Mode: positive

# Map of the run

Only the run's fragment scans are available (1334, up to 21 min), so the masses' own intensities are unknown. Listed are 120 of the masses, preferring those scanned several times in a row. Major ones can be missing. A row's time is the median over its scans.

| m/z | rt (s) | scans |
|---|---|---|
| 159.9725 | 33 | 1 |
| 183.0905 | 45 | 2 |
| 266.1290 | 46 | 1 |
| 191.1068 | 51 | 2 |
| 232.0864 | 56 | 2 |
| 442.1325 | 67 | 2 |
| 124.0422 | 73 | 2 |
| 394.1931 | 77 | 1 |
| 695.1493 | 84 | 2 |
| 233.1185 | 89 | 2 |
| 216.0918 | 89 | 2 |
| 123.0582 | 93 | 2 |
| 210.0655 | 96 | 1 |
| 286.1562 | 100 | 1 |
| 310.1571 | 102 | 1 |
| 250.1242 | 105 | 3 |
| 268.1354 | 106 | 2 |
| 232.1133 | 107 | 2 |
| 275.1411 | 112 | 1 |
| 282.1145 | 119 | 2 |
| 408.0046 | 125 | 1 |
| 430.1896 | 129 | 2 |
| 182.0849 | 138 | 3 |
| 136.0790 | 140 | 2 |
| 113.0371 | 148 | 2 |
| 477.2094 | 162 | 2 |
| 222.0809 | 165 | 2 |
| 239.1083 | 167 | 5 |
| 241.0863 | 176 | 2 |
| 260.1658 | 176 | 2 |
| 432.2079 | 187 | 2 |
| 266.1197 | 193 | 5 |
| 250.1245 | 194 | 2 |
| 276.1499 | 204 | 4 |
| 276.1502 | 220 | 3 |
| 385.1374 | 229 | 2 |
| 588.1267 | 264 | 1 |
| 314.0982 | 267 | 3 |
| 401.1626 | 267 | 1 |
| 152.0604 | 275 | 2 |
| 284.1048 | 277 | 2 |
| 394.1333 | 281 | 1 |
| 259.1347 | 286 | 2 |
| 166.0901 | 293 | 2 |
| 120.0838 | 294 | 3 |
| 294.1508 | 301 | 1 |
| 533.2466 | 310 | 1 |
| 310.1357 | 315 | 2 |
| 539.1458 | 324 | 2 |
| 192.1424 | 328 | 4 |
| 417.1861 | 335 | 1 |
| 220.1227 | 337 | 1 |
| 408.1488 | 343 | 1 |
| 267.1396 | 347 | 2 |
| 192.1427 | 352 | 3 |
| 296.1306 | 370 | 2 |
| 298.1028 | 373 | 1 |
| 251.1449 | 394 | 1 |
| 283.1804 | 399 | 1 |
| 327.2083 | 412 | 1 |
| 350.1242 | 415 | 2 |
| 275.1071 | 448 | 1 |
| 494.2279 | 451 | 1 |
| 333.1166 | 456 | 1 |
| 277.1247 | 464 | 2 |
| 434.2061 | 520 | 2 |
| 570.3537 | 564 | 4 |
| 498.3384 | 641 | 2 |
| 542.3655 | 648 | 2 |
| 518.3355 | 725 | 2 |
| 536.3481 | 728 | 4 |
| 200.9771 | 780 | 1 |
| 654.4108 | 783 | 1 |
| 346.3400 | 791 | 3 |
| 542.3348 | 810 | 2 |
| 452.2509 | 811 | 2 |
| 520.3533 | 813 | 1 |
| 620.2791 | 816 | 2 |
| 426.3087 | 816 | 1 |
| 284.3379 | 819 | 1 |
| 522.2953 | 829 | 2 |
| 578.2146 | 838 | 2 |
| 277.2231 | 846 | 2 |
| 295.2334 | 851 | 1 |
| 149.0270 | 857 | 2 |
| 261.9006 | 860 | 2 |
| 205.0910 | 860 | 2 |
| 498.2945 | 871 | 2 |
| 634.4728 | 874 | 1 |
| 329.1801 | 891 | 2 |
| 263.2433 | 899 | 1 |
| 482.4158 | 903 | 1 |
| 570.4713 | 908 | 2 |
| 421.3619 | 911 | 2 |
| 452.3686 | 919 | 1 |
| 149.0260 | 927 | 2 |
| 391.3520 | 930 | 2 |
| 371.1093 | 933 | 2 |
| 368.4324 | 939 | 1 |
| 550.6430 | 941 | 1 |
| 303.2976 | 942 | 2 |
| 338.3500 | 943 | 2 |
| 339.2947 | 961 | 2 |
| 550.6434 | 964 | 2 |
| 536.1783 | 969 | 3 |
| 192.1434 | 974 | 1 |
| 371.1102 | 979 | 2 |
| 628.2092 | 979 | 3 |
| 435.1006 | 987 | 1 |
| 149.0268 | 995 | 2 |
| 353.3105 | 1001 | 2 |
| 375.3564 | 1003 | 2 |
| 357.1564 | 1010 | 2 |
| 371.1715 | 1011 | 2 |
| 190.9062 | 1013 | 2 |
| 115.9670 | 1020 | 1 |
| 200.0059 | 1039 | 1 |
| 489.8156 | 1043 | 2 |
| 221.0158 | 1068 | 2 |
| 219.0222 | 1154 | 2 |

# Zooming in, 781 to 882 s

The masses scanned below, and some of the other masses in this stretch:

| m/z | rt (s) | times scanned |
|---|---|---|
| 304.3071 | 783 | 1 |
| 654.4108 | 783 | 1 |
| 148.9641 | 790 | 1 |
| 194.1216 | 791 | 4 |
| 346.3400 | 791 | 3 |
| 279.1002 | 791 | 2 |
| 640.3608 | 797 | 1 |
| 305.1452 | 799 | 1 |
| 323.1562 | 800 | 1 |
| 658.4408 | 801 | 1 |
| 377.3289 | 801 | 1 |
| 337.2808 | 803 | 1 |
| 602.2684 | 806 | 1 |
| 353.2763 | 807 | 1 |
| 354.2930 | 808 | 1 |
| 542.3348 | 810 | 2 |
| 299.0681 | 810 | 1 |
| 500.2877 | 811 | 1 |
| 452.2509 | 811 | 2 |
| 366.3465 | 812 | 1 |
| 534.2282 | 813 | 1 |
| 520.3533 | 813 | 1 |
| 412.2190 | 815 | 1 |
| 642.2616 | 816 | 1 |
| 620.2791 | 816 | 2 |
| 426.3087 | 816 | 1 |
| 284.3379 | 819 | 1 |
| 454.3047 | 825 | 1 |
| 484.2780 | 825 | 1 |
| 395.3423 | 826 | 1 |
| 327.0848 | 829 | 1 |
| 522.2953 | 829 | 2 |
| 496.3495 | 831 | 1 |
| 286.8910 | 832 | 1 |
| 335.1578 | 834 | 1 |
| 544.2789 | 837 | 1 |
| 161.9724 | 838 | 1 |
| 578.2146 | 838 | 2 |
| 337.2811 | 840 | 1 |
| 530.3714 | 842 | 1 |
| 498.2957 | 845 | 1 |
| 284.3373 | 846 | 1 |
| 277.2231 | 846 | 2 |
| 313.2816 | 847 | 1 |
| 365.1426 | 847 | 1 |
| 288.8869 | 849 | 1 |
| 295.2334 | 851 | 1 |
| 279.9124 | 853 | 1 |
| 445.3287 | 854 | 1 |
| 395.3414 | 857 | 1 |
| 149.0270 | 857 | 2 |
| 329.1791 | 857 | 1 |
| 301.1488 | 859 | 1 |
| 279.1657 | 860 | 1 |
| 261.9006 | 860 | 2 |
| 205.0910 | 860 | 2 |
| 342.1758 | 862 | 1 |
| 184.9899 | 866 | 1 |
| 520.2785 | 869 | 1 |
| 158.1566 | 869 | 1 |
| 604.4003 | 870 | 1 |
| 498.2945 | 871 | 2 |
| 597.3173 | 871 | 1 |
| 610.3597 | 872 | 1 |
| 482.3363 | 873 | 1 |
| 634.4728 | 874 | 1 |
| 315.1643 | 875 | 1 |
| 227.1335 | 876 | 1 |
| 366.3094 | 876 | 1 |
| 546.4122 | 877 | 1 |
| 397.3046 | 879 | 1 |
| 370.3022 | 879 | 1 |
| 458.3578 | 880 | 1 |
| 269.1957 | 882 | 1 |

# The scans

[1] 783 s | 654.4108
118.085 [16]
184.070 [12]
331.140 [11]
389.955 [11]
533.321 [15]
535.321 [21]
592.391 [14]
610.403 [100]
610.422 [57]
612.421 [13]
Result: Low-mass fragments fit 118.085 C5H12NO2+. No confident formula. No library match.

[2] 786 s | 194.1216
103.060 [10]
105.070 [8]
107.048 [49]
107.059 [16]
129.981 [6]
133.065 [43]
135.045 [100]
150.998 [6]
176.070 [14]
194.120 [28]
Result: The ion is C11H16NO2+. A better scan would help confirm this. Confidence 0.94.
Fragment ions:
- 105.070 C8H9+ loss of C3H7NO2
- 107.048 C7H7O+ loss of C4H9NO
- 133.065 C9H9O+ loss of C2H7NO
- 135.045 C8H7O2+ loss of C3H9N

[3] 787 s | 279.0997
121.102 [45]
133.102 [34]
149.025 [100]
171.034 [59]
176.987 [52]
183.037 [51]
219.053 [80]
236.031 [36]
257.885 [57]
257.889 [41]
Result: Low-mass fragments fit 133.102 C10H13+, 121.102 C9H13+. No confident formula. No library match.

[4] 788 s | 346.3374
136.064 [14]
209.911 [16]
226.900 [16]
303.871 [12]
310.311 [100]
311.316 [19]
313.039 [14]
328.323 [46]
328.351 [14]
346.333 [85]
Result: Likely formula C20H43NO3 ([M+H]+, ion C20H44NO3+). A better scan would help confirm this. Confidence 0.76.
Fragment ions:
- 310.311 C20H40NO+ loss of 2 H2O
- 328.323 C20H42NO2+ loss of H2O
- 346.333 C20H44NO3+ precursor

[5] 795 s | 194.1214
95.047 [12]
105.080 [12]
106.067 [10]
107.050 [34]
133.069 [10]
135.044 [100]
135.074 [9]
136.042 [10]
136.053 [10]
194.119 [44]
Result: Likely formula C11H15NO2 ([M+H]+, ion C11H16NO2+). A better scan would help confirm this. Confidence 0.83.
Fragment ions:
- 106.067 C7H8N+ loss of C4H8O2
- 107.050 C7H7O+ loss of C4H9NO
- 135.044 C8H7O2+ loss of C3H9N
- 194.119 C11H16NO2+ precursor
Candidates for C11H15NO2 [M+H]+, with the chance of each:
- pentyl pyridine-4-carboxylate, CCCCCOC(=O)c1ccncc1 0.27
- something else 0.73

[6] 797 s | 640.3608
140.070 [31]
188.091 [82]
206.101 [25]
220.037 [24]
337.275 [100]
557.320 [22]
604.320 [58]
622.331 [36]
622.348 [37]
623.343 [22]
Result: Precursor loses H2O to 622.348. Formula candidates: C35H50N3O8+, score 0.10. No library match.

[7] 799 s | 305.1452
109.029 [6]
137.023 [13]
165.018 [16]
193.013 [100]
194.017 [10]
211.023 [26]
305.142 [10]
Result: Likely formula C17H20O5 ([M+H]+, ion C17H21O5+). Confidence 0.71.
Fragment ions:
- 109.029 C6H5O2+
- 137.023 C7H5O3+
- 165.018 C8H5O4+
- 193.013 C9H5O5+
- 305.142 C17H21O5+ precursor

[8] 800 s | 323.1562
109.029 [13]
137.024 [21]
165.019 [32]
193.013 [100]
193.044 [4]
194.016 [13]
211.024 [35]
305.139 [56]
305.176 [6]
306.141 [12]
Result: Likely formula C17H22O6 ([M+H]+, ion C17H23O6+). Confidence 0.78.
Fragment ions:
- 109.029 C6H5O2+
- 137.024 C7H5O3+
- 165.019 C8H5O4+
- 193.013 C9H5O5+
- 211.024 C9H7O6+
- 305.139 C17H21O5+ loss of H2O

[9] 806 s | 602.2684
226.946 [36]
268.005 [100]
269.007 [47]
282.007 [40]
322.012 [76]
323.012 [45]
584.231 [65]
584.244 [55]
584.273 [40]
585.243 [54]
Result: No confident formula. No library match.

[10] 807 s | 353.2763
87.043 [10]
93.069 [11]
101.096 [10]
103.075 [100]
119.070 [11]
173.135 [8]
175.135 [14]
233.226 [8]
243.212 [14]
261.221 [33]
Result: Low-mass fragments fit 87.043 C4H7O2+. No confident formula. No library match.

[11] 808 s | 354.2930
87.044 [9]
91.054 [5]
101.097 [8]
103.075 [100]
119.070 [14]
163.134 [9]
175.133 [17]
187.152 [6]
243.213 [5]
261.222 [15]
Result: Low-mass fragments fit 119.070 C5H11O3+, 87.044 C4H7O2+. No confident formula. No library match.

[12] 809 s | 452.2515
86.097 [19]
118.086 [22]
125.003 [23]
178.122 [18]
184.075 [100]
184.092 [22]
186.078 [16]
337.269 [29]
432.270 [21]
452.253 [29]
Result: Low-mass fragments fit 118.086 C5H12NO2+, 86.097 C5H12N+. No confident formula. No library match.

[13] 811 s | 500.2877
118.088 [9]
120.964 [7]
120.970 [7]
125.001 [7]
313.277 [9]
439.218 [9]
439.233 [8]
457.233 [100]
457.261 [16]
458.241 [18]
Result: Precursor loses C3H6 to 458.241. Low-mass fragments fit 118.088 C5H12NO2+. No confident formula. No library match.

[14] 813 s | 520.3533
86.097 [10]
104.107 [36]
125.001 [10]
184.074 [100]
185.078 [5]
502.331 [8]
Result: Low-mass fragments fit 104.107 C5H14NO+, 86.097 C5H12N+. No confident formula. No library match.

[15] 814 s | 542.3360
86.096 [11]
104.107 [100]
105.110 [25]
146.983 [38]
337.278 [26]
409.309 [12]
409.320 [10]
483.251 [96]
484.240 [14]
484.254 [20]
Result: Low-mass fragments fit 104.107 C5H14NO+, 86.096 C5H12N+. No confident formula. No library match.

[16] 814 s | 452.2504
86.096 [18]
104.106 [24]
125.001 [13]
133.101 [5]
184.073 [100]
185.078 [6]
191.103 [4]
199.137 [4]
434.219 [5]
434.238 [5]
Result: Low-mass fragments fit 104.106 C5H14NO+, 86.096 C5H12N+. No confident formula. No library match.

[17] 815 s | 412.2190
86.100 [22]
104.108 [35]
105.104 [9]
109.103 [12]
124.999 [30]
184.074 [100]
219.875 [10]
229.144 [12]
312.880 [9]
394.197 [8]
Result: Low-mass fragments fit 109.103 C8H13+, 105.104 C4H13N2O+, 104.108 C5H14NO+. No confident formula. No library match.

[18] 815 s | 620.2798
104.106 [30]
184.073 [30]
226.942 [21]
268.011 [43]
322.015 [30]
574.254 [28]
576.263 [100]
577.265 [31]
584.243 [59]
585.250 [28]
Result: Low-mass fragments fit 104.106 C5H14NO+. No confident formula. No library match.

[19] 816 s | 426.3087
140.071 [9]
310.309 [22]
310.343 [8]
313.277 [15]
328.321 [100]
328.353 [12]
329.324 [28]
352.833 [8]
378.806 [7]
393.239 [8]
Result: Formula candidates: C24H44NO3S+, score 0.29. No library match.

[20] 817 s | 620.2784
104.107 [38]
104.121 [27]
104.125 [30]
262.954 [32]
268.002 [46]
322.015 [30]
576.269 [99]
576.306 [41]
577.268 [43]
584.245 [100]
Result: Precursor loses HNCO to 577.268. Low-mass fragments fit 104.107 C5H14NO+. No confident formula. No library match.

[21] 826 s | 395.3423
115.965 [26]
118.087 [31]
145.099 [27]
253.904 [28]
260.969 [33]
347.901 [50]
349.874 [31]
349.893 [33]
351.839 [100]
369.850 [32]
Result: Low-mass fragments fit 118.087 C5H12NO2+. No confident formula. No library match.

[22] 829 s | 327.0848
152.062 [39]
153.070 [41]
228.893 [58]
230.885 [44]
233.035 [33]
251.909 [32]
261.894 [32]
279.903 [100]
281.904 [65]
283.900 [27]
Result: No confident formula. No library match.

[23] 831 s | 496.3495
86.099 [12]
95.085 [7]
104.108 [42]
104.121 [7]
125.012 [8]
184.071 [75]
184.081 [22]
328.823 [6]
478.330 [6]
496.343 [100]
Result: Best ion formula, uncertain: C24H51NO7P+. A better scan would help confirm this. Confidence 0.73.
Fragment ions:
- 95.085 C7H11+
- 104.108 C5H14NO+
- 184.071 C5H15NO4P+
- 478.330 C24H49NO6P+ loss of H2O
- 496.343 C24H51NO7P+ precursor

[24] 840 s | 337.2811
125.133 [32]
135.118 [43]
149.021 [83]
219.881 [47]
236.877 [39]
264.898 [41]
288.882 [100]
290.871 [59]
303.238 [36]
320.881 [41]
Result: Low-mass fragments fit 135.118 C10H15+, 125.133 C9H17+. No confident formula. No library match.

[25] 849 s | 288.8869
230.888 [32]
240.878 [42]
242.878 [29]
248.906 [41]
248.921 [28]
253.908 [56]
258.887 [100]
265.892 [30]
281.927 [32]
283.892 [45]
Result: Precursor loses CH2O2 to 242.878. No confident formula. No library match.

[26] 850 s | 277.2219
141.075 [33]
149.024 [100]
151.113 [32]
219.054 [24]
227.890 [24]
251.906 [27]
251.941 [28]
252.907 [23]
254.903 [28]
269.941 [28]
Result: No confident formula. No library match.

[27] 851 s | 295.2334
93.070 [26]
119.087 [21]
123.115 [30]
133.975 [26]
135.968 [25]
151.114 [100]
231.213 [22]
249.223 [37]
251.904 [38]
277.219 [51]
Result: Precursor loses H2O to 277.219, CH2O2 to 249.223, CH2O2 + H2O to 231.213. No confident formula. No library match.

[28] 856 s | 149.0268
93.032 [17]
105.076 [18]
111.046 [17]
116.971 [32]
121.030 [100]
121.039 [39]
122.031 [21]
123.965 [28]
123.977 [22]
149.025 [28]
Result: Best ion formula, uncertain: C5H9O3S+. A better scan would help confirm this. Some main peaks are unassigned, so the spectrum may be mixed.

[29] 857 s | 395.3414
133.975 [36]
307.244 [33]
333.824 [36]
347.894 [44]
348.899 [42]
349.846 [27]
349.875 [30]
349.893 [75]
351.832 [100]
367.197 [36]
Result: No confident formula. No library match.

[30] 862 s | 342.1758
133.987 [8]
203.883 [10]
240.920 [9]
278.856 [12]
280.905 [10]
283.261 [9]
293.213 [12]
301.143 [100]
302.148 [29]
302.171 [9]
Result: Best ion formula, uncertain: C20H24NO4+. A better scan would help confirm this. Confidence 0.71.
Fragment ions:
- 301.143 C18H21O4+ loss of C2H3N

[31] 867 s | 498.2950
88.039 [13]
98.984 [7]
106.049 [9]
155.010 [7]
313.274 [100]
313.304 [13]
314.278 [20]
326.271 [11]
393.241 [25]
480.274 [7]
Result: Low-mass fragments fit 106.049 C3H8NO3+, 88.039 C3H6NO2+. No confident formula. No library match.

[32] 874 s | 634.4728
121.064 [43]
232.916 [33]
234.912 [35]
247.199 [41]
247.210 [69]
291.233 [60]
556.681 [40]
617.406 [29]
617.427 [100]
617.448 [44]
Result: Formula candidates: C34H68NO7S+, score 0.22. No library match.

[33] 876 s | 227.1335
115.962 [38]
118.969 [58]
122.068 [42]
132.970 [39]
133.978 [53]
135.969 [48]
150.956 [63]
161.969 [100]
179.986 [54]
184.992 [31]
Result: No confident formula. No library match.

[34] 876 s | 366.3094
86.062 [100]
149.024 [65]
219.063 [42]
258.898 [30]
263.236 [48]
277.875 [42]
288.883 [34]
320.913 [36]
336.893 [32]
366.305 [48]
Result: Low-mass fragments fit 86.062 C4H8NO+. No confident formula. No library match.

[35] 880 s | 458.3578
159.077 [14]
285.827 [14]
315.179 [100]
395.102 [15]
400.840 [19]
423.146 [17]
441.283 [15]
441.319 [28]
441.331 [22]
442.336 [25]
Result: Precursor loses NH3 to 441.331. Formula candidates: C24H48N3O5+, score 0.09. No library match.

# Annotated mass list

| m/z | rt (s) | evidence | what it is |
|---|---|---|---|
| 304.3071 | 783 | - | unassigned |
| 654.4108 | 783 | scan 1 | unassigned |
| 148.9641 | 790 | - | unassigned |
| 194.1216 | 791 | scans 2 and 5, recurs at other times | probably C11H15NO2 [M+H]+ (perhaps background, or a peak's tail) |
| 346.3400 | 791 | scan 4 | probably C20H43NO3 [M+H]+ |
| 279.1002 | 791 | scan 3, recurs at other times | unassigned (perhaps background, or a peak's tail) |
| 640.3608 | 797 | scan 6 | unassigned |
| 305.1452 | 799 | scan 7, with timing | probably [M+H-H2O]+ of the molecule that gives 323.1562 (C17H22O6) |
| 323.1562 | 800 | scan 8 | probably C17H22O6 [M+H]+ |
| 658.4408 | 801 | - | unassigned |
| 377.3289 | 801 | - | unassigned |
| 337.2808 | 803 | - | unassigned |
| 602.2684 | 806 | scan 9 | unassigned |
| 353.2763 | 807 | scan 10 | unassigned |
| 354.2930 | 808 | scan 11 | unassigned |
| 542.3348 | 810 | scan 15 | unassigned |
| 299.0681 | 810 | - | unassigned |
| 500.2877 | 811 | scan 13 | unassigned |
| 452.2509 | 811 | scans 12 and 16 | unassigned |
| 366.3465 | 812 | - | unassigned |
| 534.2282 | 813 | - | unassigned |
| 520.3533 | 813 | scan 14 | unassigned |
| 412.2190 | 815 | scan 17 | unassigned |
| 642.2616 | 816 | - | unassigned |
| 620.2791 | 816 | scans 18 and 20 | unassigned |
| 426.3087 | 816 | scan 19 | unassigned |
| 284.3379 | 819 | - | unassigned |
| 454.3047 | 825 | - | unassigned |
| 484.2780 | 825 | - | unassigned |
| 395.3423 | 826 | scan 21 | unassigned |
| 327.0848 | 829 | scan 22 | unassigned |
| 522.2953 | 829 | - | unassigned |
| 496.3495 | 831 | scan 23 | tentatively C24H51NO7P+ |
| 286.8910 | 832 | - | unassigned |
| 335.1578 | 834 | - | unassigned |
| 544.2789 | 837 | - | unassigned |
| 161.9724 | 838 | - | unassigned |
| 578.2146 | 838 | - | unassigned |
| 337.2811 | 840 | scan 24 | unassigned |
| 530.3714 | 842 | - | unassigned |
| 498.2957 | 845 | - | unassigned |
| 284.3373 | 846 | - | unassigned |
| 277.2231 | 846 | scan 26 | unassigned |
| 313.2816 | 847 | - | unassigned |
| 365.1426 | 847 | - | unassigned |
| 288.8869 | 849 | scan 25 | unassigned |
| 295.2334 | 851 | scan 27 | unassigned |
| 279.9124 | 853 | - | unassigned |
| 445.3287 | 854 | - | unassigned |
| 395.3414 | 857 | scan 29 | unassigned |
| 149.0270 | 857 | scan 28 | tentatively C5H9O3S+ (the spectrum may be mixed) |
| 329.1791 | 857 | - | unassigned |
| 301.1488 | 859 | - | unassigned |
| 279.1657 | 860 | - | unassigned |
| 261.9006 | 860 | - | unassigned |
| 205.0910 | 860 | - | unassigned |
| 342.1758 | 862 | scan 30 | tentatively C20H24NO4+ |
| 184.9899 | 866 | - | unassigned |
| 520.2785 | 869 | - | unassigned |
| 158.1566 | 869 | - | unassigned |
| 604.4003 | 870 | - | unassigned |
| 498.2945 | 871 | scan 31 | unassigned |
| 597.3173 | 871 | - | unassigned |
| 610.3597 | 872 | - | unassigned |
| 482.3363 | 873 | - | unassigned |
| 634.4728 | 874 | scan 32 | unassigned |
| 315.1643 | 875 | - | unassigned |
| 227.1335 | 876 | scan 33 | unassigned |
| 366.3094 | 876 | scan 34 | unassigned |
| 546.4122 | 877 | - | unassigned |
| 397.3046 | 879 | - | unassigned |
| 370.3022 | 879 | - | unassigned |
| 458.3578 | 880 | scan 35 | unassigned |
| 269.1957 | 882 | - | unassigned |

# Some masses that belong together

- At 800 s, 2 masses probably come from one molecule, C17H22O6: 323.1562 [M+H]+ and 305.1452 [M+H-H2O]+.